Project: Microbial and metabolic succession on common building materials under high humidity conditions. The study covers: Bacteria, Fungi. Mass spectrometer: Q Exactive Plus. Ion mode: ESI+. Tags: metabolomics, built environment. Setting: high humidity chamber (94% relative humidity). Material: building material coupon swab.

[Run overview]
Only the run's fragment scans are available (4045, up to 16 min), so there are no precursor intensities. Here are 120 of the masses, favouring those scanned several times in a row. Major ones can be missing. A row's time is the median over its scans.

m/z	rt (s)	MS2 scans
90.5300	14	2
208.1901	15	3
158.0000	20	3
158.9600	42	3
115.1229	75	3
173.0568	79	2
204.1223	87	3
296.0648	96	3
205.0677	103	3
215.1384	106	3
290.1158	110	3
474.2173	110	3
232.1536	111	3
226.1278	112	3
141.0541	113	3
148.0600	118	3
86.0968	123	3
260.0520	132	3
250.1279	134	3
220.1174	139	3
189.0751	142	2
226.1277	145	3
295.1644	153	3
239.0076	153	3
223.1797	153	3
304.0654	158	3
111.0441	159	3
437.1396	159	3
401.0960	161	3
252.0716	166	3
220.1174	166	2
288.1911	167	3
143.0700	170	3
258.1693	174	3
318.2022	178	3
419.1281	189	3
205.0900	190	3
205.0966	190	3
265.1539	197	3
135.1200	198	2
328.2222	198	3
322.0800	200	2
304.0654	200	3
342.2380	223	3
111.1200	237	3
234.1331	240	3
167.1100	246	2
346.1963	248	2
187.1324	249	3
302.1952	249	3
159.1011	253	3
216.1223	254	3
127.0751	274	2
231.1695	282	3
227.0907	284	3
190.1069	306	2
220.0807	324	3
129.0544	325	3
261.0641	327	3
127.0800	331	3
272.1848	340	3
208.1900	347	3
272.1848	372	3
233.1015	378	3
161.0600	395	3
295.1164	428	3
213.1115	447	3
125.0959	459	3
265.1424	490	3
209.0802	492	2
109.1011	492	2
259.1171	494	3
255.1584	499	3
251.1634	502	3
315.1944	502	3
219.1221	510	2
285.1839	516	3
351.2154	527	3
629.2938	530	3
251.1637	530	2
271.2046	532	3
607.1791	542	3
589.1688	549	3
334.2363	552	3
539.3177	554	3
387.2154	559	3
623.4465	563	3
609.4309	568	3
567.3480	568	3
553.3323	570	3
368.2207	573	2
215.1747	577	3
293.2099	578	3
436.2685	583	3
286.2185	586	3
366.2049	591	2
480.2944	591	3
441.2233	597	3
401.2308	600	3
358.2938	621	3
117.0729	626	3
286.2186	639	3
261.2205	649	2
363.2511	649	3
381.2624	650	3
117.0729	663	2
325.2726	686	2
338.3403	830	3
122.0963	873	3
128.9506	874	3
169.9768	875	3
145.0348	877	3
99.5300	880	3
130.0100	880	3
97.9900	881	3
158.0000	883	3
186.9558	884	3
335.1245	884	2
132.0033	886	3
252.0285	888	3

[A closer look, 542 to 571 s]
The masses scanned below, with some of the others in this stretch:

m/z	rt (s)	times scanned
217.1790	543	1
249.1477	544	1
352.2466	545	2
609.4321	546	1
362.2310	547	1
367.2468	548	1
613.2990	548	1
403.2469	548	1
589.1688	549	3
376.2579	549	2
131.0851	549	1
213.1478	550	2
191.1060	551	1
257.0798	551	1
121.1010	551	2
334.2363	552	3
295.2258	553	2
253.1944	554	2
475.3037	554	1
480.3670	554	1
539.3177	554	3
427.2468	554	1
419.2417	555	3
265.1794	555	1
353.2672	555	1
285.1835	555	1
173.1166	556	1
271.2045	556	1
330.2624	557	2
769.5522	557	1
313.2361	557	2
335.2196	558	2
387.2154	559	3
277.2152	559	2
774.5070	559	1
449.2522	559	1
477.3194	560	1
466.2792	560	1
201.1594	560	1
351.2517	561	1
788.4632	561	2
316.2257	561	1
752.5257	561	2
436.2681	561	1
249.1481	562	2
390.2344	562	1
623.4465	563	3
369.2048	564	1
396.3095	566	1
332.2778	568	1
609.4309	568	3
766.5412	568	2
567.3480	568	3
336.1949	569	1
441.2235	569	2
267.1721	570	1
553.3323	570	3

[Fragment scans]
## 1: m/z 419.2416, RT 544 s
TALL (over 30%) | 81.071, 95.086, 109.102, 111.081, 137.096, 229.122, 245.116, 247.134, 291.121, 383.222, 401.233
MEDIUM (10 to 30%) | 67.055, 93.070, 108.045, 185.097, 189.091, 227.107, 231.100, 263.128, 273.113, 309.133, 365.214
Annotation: C24H35O6+; most likely C24H34O6 as [M+H]+. No structure assigned.
Annotated peaks:
  m/z 401.233 C24H33O5+
  m/z 383.222 C24H31O4+
  m/z 309.133 C16H21O6+
  m/z 273.113 C16H17O4+
  m/z 263.128 C15H19O4+
  m/z 247.134 C15H19O3+
  m/z 229.122 C15H17O2+
  m/z 227.107 C15H15O2+
  m/z 189.091 C12H13O2+
  m/z 137.096 C9H13O+
  m/z 111.081 C7H11O+
  m/z 109.102 C8H13+
  m/z 95.086 C7H11+
  m/z 93.070 C7H9+
  m/z 81.071 C6H9+
  m/z 67.055 C5H7+
Possible structures for C24H34O6 [M+H]+ (probability):
  11% COc1cc(OC)c2c(c1)C(CCCCCC(=O)CCCC1CCC(C)O1)OC2=O
  5% COc1cc(OC)c2c(c1)C(CCCCCC1CCCC3(CCC(C)O3)O1)OC2=O
  4% CJ-13, COc1cc(OC)c2c(c1)C(CCCCCCC1CCC3(CCC(C)O3)O1)OC2=O
  80% not listed

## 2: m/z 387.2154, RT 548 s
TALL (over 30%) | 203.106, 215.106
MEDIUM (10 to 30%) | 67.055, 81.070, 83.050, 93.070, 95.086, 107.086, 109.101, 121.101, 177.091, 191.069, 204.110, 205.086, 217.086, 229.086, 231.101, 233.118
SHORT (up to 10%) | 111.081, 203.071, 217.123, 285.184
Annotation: Ion formula C23H31O5+; adduct and structure open.
Annotated peaks:
  m/z 285.184 C19H25O2+
  m/z 233.118 C14H17O3+
  m/z 231.101 C14H15O3+
  m/z 229.086 C14H13O3+
  m/z 217.123 C14H17O2+
  m/z 217.086 C13H13O3+
  m/z 215.106 C14H15O2+
  m/z 205.086 C12H13O3+
  m/z 203.106 C13H15O2+
  m/z 203.071 C12H11O3+
  m/z 191.069 C11H11O3+
  m/z 177.091 C11H13O2+
  m/z 121.101 C9H13+
  m/z 111.081 C7H11O+
  m/z 109.101 C8H13+
  m/z 107.086 C8H11+
  m/z 95.086 C7H11+
  m/z 93.070 C7H9+
  m/z 83.050 C5H7O+
  m/z 81.070 C6H9+
  m/z 67.055 C5H7+

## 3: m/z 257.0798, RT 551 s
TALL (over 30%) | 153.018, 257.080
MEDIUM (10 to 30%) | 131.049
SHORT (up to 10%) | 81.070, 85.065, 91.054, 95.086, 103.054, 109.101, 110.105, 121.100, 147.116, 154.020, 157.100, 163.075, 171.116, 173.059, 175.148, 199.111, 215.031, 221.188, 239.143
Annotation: C15H12O4, [M+H]+: Pinocembrin or an isomer (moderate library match). O=C1CC(c2ccccc2)Oc2cc(O)cc(O)c21. (Phenylpropanoids and polyketides > Flavonoids).
Annotated peaks:
  m/z 257.080 precursor
  m/z 173.059 C11H9O2+
  m/z 153.018 C7H5O4+
  m/z 131.049 C9H7O+
  m/z 103.054 C8H7+

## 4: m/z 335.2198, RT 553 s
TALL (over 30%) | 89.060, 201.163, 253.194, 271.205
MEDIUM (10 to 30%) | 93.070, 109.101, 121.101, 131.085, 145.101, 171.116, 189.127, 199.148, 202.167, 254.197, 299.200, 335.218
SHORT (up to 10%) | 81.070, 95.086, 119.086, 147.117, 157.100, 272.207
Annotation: C20H31O4+; most likely C20H30O4 as [M+H]+. No structure assigned.
Annotated peaks:
  m/z 299.200 C20H27O2+
  m/z 271.205 C19H27O+
  m/z 253.194 C19H25+
  m/z 201.163 C15H21+
  m/z 199.148 C15H19+
  m/z 189.127 C13H17O+
  m/z 171.116 C13H15+
  m/z 157.100 C12H13+
  m/z 147.117 C11H15+
  m/z 145.101 C11H13+
  m/z 131.085 C10H11+
  m/z 121.101 C9H13+
  m/z 119.086 C9H11+
  m/z 109.101 C8H13+
  m/z 95.086 C7H11+
  m/z 93.070 C7H9+
  m/z 81.070 C6H9+
Possible structures for C20H30O4 [M+H]+ (probability):
  8% CC(C)C1(O)C=C2C(=O)CC3C(C)(C(=O)O)CCCC3(C)C2CC1
  4% CC1(C(=O)O)CCCC2(C)C3CC4OC(C)(C)C4(O)C=C3CCC12
  88% not listed

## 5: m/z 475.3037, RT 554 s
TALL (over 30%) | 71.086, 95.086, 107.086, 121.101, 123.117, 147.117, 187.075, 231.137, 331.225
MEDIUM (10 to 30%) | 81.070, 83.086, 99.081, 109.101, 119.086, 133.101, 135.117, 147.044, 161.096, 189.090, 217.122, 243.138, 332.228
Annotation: Fragments with one fitting formula: 147.117 C11H15+, 135.117 C10H15+, 133.101 C10H13+, 123.117 C9H15+, 121.101 C9H13+, 119.086 C9H11+, 109.101 C8H13+, 107.086 C8H11+, 99.081 C6H11O+, 95.086 C7H11+, 83.086 C6H11+, 81.070 C6H9+, 71.086 C5H11+.

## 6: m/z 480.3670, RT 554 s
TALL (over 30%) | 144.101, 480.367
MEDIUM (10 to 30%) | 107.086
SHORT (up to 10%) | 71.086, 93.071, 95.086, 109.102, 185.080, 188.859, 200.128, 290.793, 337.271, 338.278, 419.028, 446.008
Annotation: Best ion formula, uncertain: C28H50NO5+.
Annotated peaks:
  m/z 480.367 precursor
  m/z 200.128 C10H18NO3+
  m/z 144.101 C7H14NO2+
  m/z 109.102 C8H13+
  m/z 107.086 C8H11+
  m/z 95.086 C7H11+
  m/z 93.071 C7H9+
  m/z 71.086 C5H11+
Possible structures for C28H50NO5 [M]+ (probability):
  13% CCCCc1oc(CCCCCCCCCCC(=O)OC(CC(=O)O)C[N+](C)(C)C)c(C)c1C
  12% CCCCCc1cc(C)c(CCCCCCCCCCC(=O)OC(CC(=O)O)C[N+](C)(C)C)o1
  10% CCCc1oc(CCCCCCCCCCCC(=O)OC(CC(=O)O)C[N+](C)(C)C)c(C)c1C
  9% CCCCCc1oc(CCCCCCCCCC(=O)OC(CC(=O)O)C[N+](C)(C)C)c(C)c1C
  8% CCCCCCc1oc(CCCCCCCCC(=O)OC(CC(=O)O)C[N+](C)(C)C)c(C)c1C
  48% not listed

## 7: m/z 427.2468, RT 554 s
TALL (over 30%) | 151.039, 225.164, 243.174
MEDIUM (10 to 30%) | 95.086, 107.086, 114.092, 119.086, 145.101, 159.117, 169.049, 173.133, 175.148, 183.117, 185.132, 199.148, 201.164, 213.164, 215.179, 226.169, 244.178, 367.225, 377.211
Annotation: Ion formula C26H35O5+; adduct and structure open.
Annotated peaks:
  m/z 377.211 C25H29O3+
  m/z 243.174 C17H23O+
  m/z 225.164 C17H21+
  m/z 215.179 C16H23+
  m/z 213.164 C16H21+
  m/z 201.164 C15H21+
  m/z 199.148 C15H19+
  m/z 183.117 C14H15+
  m/z 175.148 C13H19+
  m/z 173.133 C13H17+
  m/z 169.049 C8H9O4+
  m/z 159.117 C12H15+
  m/z 151.039 C8H7O3+
  m/z 145.101 C11H13+
  m/z 119.086 C9H11+
  m/z 107.086 C8H11+
  m/z 95.086 C7H11+

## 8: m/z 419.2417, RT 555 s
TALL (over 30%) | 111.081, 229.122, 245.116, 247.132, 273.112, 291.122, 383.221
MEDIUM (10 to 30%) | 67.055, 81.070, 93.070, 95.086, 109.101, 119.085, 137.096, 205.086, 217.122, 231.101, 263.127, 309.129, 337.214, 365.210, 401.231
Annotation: Ion formula C24H35O6+; adduct and structure open.
Annotated peaks:
  m/z 401.231 C24H33O5+
  m/z 383.221 C24H31O4+
  m/z 365.210 C24H29O3+
  m/z 291.122 C16H19O5+
  m/z 273.112 C16H17O4+
  m/z 263.127 C15H19O4+
  m/z 247.132 C15H19O3+
  m/z 231.101 C14H15O3+
  m/z 229.122 C15H17O2+
  m/z 217.122 C14H17O2+
  m/z 205.086 C12H13O3+
  m/z 137.096 C9H13O+
  m/z 119.085 C9H11+
  m/z 111.081 C7H11O+
  m/z 109.101 C8H13+
  m/z 95.086 C7H11+
  m/z 93.070 C7H9+
  m/z 81.070 C6H9+
  m/z 67.055 C5H7+

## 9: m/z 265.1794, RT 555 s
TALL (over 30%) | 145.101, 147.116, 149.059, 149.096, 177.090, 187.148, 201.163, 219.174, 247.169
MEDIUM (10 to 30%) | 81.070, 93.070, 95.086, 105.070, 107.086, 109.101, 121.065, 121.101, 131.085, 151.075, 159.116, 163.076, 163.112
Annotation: Ion formula C16H25O3+; adduct and structure open.
Annotated peaks:
  m/z 247.169 C16H23O2+
  m/z 219.174 C15H23O+
  m/z 201.163 C15H21+
  m/z 187.148 C14H19+
  m/z 177.090 C11H13O2+
  m/z 163.112 C11H15O+
  m/z 163.076 C10H11O2+
  m/z 159.116 C12H15+
  m/z 151.075 C9H11O2+
  m/z 149.096 C10H13O+
  m/z 149.059 C9H9O2+
  m/z 147.116 C11H15+
  m/z 145.101 C11H13+
  m/z 131.085 C10H11+
  m/z 121.101 C9H13+
  m/z 121.065 C8H9O+
  m/z 109.101 C8H13+
  m/z 107.086 C8H11+
  m/z 105.070 C8H9+
  m/z 95.086 C7H11+
  m/z 93.070 C7H9+
  m/z 81.070 C6H9+

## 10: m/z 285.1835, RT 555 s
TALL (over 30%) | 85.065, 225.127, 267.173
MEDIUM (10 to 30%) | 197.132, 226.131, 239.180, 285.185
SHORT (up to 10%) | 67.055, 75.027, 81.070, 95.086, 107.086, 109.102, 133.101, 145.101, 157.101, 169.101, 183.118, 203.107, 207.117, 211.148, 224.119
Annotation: Ion formula C19H25O2+; adduct and structure open.
Annotated peaks:
  m/z 285.185 precursor
  m/z 267.173 C19H23O+
  m/z 239.180 C18H23+
  m/z 225.127 C16H17O+
  m/z 207.117 C16H15+
  m/z 203.107 C13H15O2+
  m/z 197.132 C15H17+
  m/z 183.118 C14H15+
  m/z 157.101 C12H13+
  m/z 145.101 C11H13+
  m/z 133.101 C10H13+
  m/z 109.102 C8H13+
  m/z 95.086 C7H11+
  m/z 85.065 C5H9O+

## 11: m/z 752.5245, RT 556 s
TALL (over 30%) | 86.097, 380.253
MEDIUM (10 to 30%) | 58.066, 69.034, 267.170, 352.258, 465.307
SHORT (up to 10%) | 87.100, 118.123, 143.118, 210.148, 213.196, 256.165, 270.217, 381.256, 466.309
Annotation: Tentatively Trichodecenin I, CCCCCC=CCCC(=O)NCC(=O)NCC(=O)NC(CC(C)C)C(=O)NC(C)(C)C(=O)NCC(=O)NC(C(=O)NC(CO)CC(C)C)C(C)CC or a related isomer (C38H69N7O8, [M+H]+).
Annotated peaks:
  m/z 465.307 C24H41N4O5+
  m/z 270.217 C14H28N3O2+
  m/z 267.170 C14H23N2O3+
  m/z 210.148 C12H20NO2+
  m/z 143.118 C7H15N2O+
  m/z 118.123 C6H16NO+
  m/z 86.097 C5H12N+
  m/z 69.034 C4H5O+
  m/z 58.066 C3H8N+
Possible structures for C38H69N7O8 [M+H]+ (probability):
  21% Trichodecenin I, CCCCCC=CCCC(=O)NCC(=O)NCC(=O)NC(CC(C)C)C(=O)NC(C)(C)C(=O)NCC(=O)NC(C(=O)NC(CO)CC(C)C)C(C)CC
  13% Trichodecenin-II, CCCCCC=CCCC(=O)NCC(=O)NCC(=O)NC(CC(C)C)C(=O)NC(C)(C)C(=O)NCC(=O)NC(CC(C)C)C(=O)NC(CO)CC(C)C
  66% not listed

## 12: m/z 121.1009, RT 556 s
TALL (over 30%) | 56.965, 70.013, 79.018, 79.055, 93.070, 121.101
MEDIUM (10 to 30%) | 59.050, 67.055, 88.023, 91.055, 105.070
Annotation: Ion formula C9H13+; adduct and structure open. May be an in-source fragment.
Annotated peaks:
  m/z 121.101 precursor
  m/z 105.070 C8H9+
  m/z 93.070 C7H9+
  m/z 91.055 C7H7+
  m/z 79.055 C6H7+
  m/z 67.055 C5H7+

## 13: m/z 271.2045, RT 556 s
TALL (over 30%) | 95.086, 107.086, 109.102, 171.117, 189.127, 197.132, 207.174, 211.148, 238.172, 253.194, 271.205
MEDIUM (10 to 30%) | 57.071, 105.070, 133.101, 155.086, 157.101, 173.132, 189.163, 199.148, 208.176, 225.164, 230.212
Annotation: Ion formula C19H27O+; adduct and structure open.
Annotated peaks:
  m/z 271.205 precursor
  m/z 253.194 C19H25+
  m/z 238.172 C18H22+•
  m/z 225.164 C17H21+
  m/z 211.148 C16H19+
  m/z 207.174 C14H23O+
  m/z 199.148 C15H19+
  m/z 197.132 C15H17+
  m/z 189.163 C14H21+
  m/z 189.127 C13H17O+
  m/z 173.132 C13H17+
  m/z 171.117 C13H15+
  m/z 157.101 C12H13+
  m/z 155.086 C12H11+
  m/z 133.101 C10H13+
  m/z 109.102 C8H13+
  m/z 107.086 C8H11+
  m/z 105.070 C8H9+
  m/z 95.086 C7H11+
  m/z 57.071 C4H9+

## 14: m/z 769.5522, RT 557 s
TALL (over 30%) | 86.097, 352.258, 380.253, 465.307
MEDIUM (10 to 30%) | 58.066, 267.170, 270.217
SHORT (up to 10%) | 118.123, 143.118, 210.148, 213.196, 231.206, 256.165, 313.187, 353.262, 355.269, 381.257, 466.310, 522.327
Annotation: Appears at about the same time as scan 11, and together they fit one molecule, C38H69N7O8, as [M+H]+ there and [M+NH4]+ here. So this ion is probably C38H73N8O8+.
Annotated peaks:
  m/z 465.307 C24H41N4O5+
  m/z 267.170 C14H23N2O3+
  m/z 210.148 C12H20NO2+
  m/z 143.118 C7H15N2O+
  m/z 118.123 C6H16NO+
  m/z 86.097 C5H12N+
  m/z 58.066 C3H8N+
Possible structures for C38H69N7O8 [M+NH4]+ (probability):
  10% Trichodecenin I, CCCCCC=CCCC(=O)NCC(=O)NCC(=O)NC(CC(C)C)C(=O)NC(C)(C)C(=O)NCC(=O)NC(C(=O)NC(CO)CC(C)C)C(C)CC
  90% not listed

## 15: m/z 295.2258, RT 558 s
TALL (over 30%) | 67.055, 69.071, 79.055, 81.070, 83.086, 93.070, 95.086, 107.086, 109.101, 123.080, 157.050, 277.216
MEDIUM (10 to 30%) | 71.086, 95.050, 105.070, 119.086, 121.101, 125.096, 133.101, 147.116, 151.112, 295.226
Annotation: Ion formula C18H31O3+; adduct and structure open.
Annotated peaks:
  m/z 295.226 precursor
  m/z 277.216 C18H29O2+
  m/z 151.112 C10H15O+
  m/z 147.116 C11H15+
  m/z 133.101 C10H13+
  m/z 125.096 C8H13O+
  m/z 123.080 C8H11O+
  m/z 121.101 C9H13+
  m/z 119.086 C9H11+
  m/z 109.101 C8H13+
  m/z 107.086 C8H11+
  m/z 105.070 C8H9+
  m/z 95.086 C7H11+
  m/z 95.050 C6H7O+
  m/z 93.070 C7H9+
  m/z 83.086 C6H11+
  m/z 81.070 C6H9+
  m/z 79.055 C6H7+
  m/z 71.086 C5H11+
  m/z 69.071 C5H9+
  m/z 67.055 C5H7+

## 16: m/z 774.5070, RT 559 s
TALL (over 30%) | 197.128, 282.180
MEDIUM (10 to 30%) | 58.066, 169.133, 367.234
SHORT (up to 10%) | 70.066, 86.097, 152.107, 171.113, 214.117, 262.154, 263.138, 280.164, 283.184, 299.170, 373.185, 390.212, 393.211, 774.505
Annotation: Comes out with scan 11, and together they fit one molecule, C38H69N7O8, as [M+H]+ there and [M+Na]+ here. Tentatively Trichodecenin I, CCCCCC=CCCC(=O)NCC(=O)NCC(=O)NC(CC(C)C)C(=O)NC(C)(C)C(=O)NCC(=O)NC(C(=O)NC(CO)CC(C)C)C(C)CC or a related isomer (C38H69N7O8, [M+Na]+). Another ion of the same compound would help confirm this.
Annotated peaks:
  m/z 774.505 precursor
  m/z 197.128 C10H17N2O2+
  m/z 169.133 C9H17N2O+
  m/z 152.107 C9H14NO+
  m/z 70.066 C4H8N+
  m/z 58.066 C3H8N+

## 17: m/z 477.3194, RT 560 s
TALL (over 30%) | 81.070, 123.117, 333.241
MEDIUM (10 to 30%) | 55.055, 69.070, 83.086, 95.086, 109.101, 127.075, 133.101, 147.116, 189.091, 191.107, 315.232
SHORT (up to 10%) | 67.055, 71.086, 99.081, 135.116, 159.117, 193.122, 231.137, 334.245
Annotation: Ion formula C28H45O6+; adduct and structure open.
Annotated peaks:
  m/z 333.241 C21H33O3+
  m/z 315.232 C21H31O2+
  m/z 231.137 C15H19O2+
  m/z 193.122 C12H17O2+
  m/z 191.107 C12H15O2+
  m/z 189.091 C12H13O2+
  m/z 159.117 C12H15+
  m/z 147.116 C11H15+
  m/z 135.116 C10H15+
  m/z 133.101 C10H13+
  m/z 127.075 C7H11O2+
  m/z 123.117 C9H15+
  m/z 109.101 C8H13+
  m/z 99.081 C6H11O+
  m/z 95.086 C7H11+
  m/z 83.086 C6H11+
  m/z 81.070 C6H9+
  m/z 71.086 C5H11+
  m/z 69.070 C5H9+
  m/z 67.055 C5H7+
  m/z 55.055 C4H7+

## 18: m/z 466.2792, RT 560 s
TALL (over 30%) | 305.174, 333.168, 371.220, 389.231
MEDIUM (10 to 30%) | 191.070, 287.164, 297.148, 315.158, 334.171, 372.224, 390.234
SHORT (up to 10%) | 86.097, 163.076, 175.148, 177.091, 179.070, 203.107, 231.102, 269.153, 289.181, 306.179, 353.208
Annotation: C25H40NO7+; most likely C25H36O7 as [M+NH4]+. No structure assigned.
Annotated peaks:
  m/z 389.231 C23H33O5+
  m/z 371.220 C23H31O4+
  m/z 305.174 C18H25O4+
  m/z 289.181 C18H25O3+
  m/z 287.164 C18H23O3+
  m/z 203.107 C13H15O2+
  m/z 191.070 C11H11O3+
  m/z 179.070 C10H11O3+
  m/z 177.091 C11H13O2+
  m/z 175.148 C13H19+
  m/z 163.076 C10H11O2+
Possible structures for C25H36O7 [M+NH4]+ (probability):
  9% COc1cc(O)cc2c1C(=O)OC2CCCCCCCCCC(=O)CCC(C)OC(C)=O (in silico)
  6% COc1cc(OC(C)=O)cc2c1C(=O)OC2CCCCCCCCCC(=O)CCC(C)O
  85% not listed

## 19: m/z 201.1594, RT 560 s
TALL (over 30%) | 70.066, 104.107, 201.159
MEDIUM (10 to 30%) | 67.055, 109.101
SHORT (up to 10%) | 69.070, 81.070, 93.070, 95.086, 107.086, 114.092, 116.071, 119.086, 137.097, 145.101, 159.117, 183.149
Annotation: Best ion formula, uncertain: C10H21N2O2+.
Annotated peaks:
  m/z 201.159 precursor
  m/z 183.149 C10H19N2O+
  m/z 116.071 C5H10NO2+
  m/z 114.092 C6H12NO+
  m/z 109.101 C8H13+
  m/z 104.107 C5H14NO+
  m/z 95.086 C7H11+
  m/z 81.070 C6H9+
  m/z 70.066 C4H8N+
  m/z 67.055 C5H7+

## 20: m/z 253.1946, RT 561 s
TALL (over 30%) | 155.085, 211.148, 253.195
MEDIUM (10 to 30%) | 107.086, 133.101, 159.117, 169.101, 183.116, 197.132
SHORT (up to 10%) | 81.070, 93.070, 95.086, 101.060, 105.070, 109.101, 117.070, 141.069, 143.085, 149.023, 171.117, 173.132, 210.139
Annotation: Ion formula C19H25+; adduct and structure open.
Annotated peaks:
  m/z 253.195 precursor
  m/z 211.148 C16H19+
  m/z 197.132 C15H17+
  m/z 183.116 C14H15+
  m/z 173.132 C13H17+
  m/z 171.117 C13H15+
  m/z 169.101 C13H13+
  m/z 159.117 C12H15+
  m/z 155.085 C12H11+
  m/z 143.085 C11H11+
  m/z 141.069 C11H9+
  m/z 133.101 C10H13+
  m/z 117.070 C9H9+
  m/z 109.101 C8H13+
  m/z 107.086 C8H11+
  m/z 105.070 C8H9+
  m/z 95.086 C7H11+
  m/z 93.070 C7H9+
  m/z 81.070 C6H9+

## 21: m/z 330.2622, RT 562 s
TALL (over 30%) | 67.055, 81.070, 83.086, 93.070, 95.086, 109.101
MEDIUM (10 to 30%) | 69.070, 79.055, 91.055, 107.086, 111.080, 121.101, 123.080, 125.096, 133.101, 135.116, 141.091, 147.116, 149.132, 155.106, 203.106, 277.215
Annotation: C18H36NO4+; most likely C18H32O4 as [M+NH4]+. No structure assigned.
Annotated peaks:
  m/z 277.215 C18H29O2+
  m/z 155.106 C9H15O2+
  m/z 149.132 C11H17+
  m/z 147.116 C11H15+
  m/z 141.091 C8H13O2+
  m/z 135.116 C10H15+
  m/z 133.101 C10H13+
  m/z 125.096 C8H13O+
  m/z 123.080 C8H11O+
  m/z 121.101 C9H13+
  m/z 111.080 C7H11O+
  m/z 109.101 C8H13+
  m/z 107.086 C8H11+
  m/z 95.086 C7H11+
  m/z 93.070 C7H9+
  m/z 91.055 C7H7+
  m/z 83.086 C6H11+
  m/z 81.070 C6H9+
  m/z 79.055 C6H7+
  m/z 69.070 C5H9+
  m/z 67.055 C5H7+

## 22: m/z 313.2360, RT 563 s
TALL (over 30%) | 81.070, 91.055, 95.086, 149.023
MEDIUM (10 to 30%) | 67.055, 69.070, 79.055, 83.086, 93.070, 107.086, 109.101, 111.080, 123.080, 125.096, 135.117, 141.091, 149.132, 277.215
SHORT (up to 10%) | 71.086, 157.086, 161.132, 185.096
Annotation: Appears at about the same time as scan 21, and together they fit one molecule, C18H32O4, as [M+NH4]+ there and [M+H]+ here. That would make the ion C18H33O4+.
Annotated peaks:
  m/z 277.215 C18H29O2+
  m/z 161.132 C12H17+
  m/z 157.086 C8H13O3+
  m/z 149.132 C11H17+
  m/z 141.091 C8H13O2+
  m/z 135.117 C10H15+
  m/z 125.096 C8H13O+
  m/z 123.080 C8H11O+
  m/z 111.080 C7H11O+
  m/z 109.101 C8H13+
  m/z 107.086 C8H11+
  m/z 95.086 C7H11+
  m/z 93.070 C7H9+
  m/z 91.055 C7H7+
  m/z 83.086 C6H11+
  m/z 81.070 C6H9+
  m/z 79.055 C6H7+
  m/z 71.086 C5H11+
  m/z 69.070 C5H9+
  m/z 67.055 C5H7+

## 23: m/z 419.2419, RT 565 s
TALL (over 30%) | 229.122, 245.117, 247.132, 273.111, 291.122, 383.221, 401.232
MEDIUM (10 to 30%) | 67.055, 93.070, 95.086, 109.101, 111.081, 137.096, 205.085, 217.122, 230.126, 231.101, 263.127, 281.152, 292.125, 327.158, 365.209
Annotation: Ion formula C24H35O6+; adduct and structure open.
Annotated peaks:
  m/z 401.232 C24H33O5+
  m/z 383.221 C24H31O4+
  m/z 291.122 C16H19O5+
  m/z 273.111 C16H17O4+
  m/z 263.127 C15H19O4+
  m/z 247.132 C15H19O3+
  m/z 245.117 C15H17O3+
  m/z 231.101 C14H15O3+
  m/z 229.122 C15H17O2+
  m/z 217.122 C14H17O2+
  m/z 205.085 C12H13O3+
  m/z 137.096 C9H13O+
  m/z 111.081 C7H11O+
  m/z 109.101 C8H13+
  m/z 95.086 C7H11+
  m/z 93.070 C7H9+
  m/z 67.055 C5H7+

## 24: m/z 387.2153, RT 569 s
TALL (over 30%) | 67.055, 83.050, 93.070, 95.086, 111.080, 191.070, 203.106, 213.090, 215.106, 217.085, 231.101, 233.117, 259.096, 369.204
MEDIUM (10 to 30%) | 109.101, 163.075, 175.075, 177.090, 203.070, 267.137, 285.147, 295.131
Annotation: Ion formula C23H31O5+; adduct and structure open.
Annotated peaks:
  m/z 285.147 C18H21O3+
  m/z 267.137 C18H19O2+
  m/z 259.096 C15H15O4+
  m/z 233.117 C14H17O3+
  m/z 231.101 C14H15O3+
  m/z 217.085 C13H13O3+
  m/z 215.106 C14H15O2+
  m/z 203.106 C13H15O2+
  m/z 203.070 C12H11O3+
  m/z 191.070 C11H11O3+
  m/z 177.090 C11H13O2+
  m/z 175.075 C11H11O2+
  m/z 163.075 C10H11O2+
  m/z 111.080 C7H11O+
  m/z 109.101 C8H13+
  m/z 95.086 C7H11+
  m/z 93.070 C7H9+
  m/z 83.050 C5H7O+
  m/z 67.055 C5H7+

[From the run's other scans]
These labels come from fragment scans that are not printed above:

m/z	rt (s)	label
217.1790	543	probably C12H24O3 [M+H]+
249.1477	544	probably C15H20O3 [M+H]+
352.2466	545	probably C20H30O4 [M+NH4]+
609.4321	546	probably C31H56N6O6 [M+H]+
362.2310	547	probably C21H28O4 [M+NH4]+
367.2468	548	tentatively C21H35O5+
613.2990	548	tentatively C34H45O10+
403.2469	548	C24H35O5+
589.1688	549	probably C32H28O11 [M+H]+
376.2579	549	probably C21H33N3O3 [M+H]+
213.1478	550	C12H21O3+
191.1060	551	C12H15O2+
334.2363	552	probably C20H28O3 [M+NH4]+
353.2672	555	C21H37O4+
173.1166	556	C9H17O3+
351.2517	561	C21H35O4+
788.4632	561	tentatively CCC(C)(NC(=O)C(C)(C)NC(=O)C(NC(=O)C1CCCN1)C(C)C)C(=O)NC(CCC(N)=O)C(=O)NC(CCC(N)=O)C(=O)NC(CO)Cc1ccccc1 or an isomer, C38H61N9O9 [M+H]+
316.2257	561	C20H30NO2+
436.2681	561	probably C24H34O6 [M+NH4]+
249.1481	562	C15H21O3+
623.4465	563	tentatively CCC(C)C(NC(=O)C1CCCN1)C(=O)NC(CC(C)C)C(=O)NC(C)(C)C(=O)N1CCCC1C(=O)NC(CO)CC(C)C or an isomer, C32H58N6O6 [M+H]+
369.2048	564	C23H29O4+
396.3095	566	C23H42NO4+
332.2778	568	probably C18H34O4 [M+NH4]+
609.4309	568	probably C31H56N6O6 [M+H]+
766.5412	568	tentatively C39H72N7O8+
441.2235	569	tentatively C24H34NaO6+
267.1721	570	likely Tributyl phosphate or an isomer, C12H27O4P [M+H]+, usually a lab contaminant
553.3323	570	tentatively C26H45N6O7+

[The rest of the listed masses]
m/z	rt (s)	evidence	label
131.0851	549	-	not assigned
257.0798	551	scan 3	tentatively Pinocembrin or an isomer, C15H12O4 [M+H]+
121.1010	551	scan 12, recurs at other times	probably C9H13+ (perhaps background, or a peak's tail)
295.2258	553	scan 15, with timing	probably [M+H-H2O]+ of the molecule that gives 330.2624 (C18H32O4)
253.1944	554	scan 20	C19H25+
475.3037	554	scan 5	not assigned
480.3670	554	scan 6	tentatively C28H50NO5+
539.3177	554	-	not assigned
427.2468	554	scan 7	C26H35O5+
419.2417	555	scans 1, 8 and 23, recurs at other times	probably C24H34O6 [M+H]+ (perhaps background, or a peak's tail)
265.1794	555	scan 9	C16H25O3+
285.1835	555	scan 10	C19H25O2+
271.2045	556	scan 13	C19H27O+
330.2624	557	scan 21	probably C18H32O4 [M+NH4]+
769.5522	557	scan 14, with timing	probably [M+NH4]+ of the molecule that gives 752.5257 (tentatively Trichodecenin I or an isomer)
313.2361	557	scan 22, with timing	probably [M+H]+ of the molecule that gives 330.2624 (C18H32O4)
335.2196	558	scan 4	probably C20H30O4 [M+H]+
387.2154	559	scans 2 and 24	C23H31O5+
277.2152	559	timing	probably [M+H-2H2O]+ of the molecule that gives 330.2624 (C18H32O4)
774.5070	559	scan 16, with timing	probably [M+Na]+ of the molecule that gives 752.5257 (tentatively Trichodecenin I or an isomer)
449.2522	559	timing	probably [M+H]+ of the molecule that gives 466.2792 (C25H36O7)
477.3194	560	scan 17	C28H45O6+
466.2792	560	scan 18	probably C25H36O7 [M+NH4]+
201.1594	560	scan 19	tentatively C10H21N2O2+
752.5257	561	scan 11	tentatively Trichodecenin I or an isomer, C38H69N7O8 [M+H]+
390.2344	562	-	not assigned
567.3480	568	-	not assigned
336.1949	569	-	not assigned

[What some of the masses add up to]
- At 557 s, 4 masses probably come from one molecule, C18H32O4: 330.2624 [M+NH4]+, 313.2361 [M+H]+, 295.2258 [M+H-H2O]+ and 277.2152 [M+H-2H2O]+.
- At 560 s, 2 masses probably come from one molecule, C25H36O7: 466.2792 [M+NH4]+ and 449.2522 [M+H]+.
- At 561 s, 3 masses probably come from one molecule, tentatively Trichodecenin I or an isomer (C38H69N7O8): 752.5257 [M+H]+, 774.5070 [M+Na]+ and 769.5522 [M+NH4]+.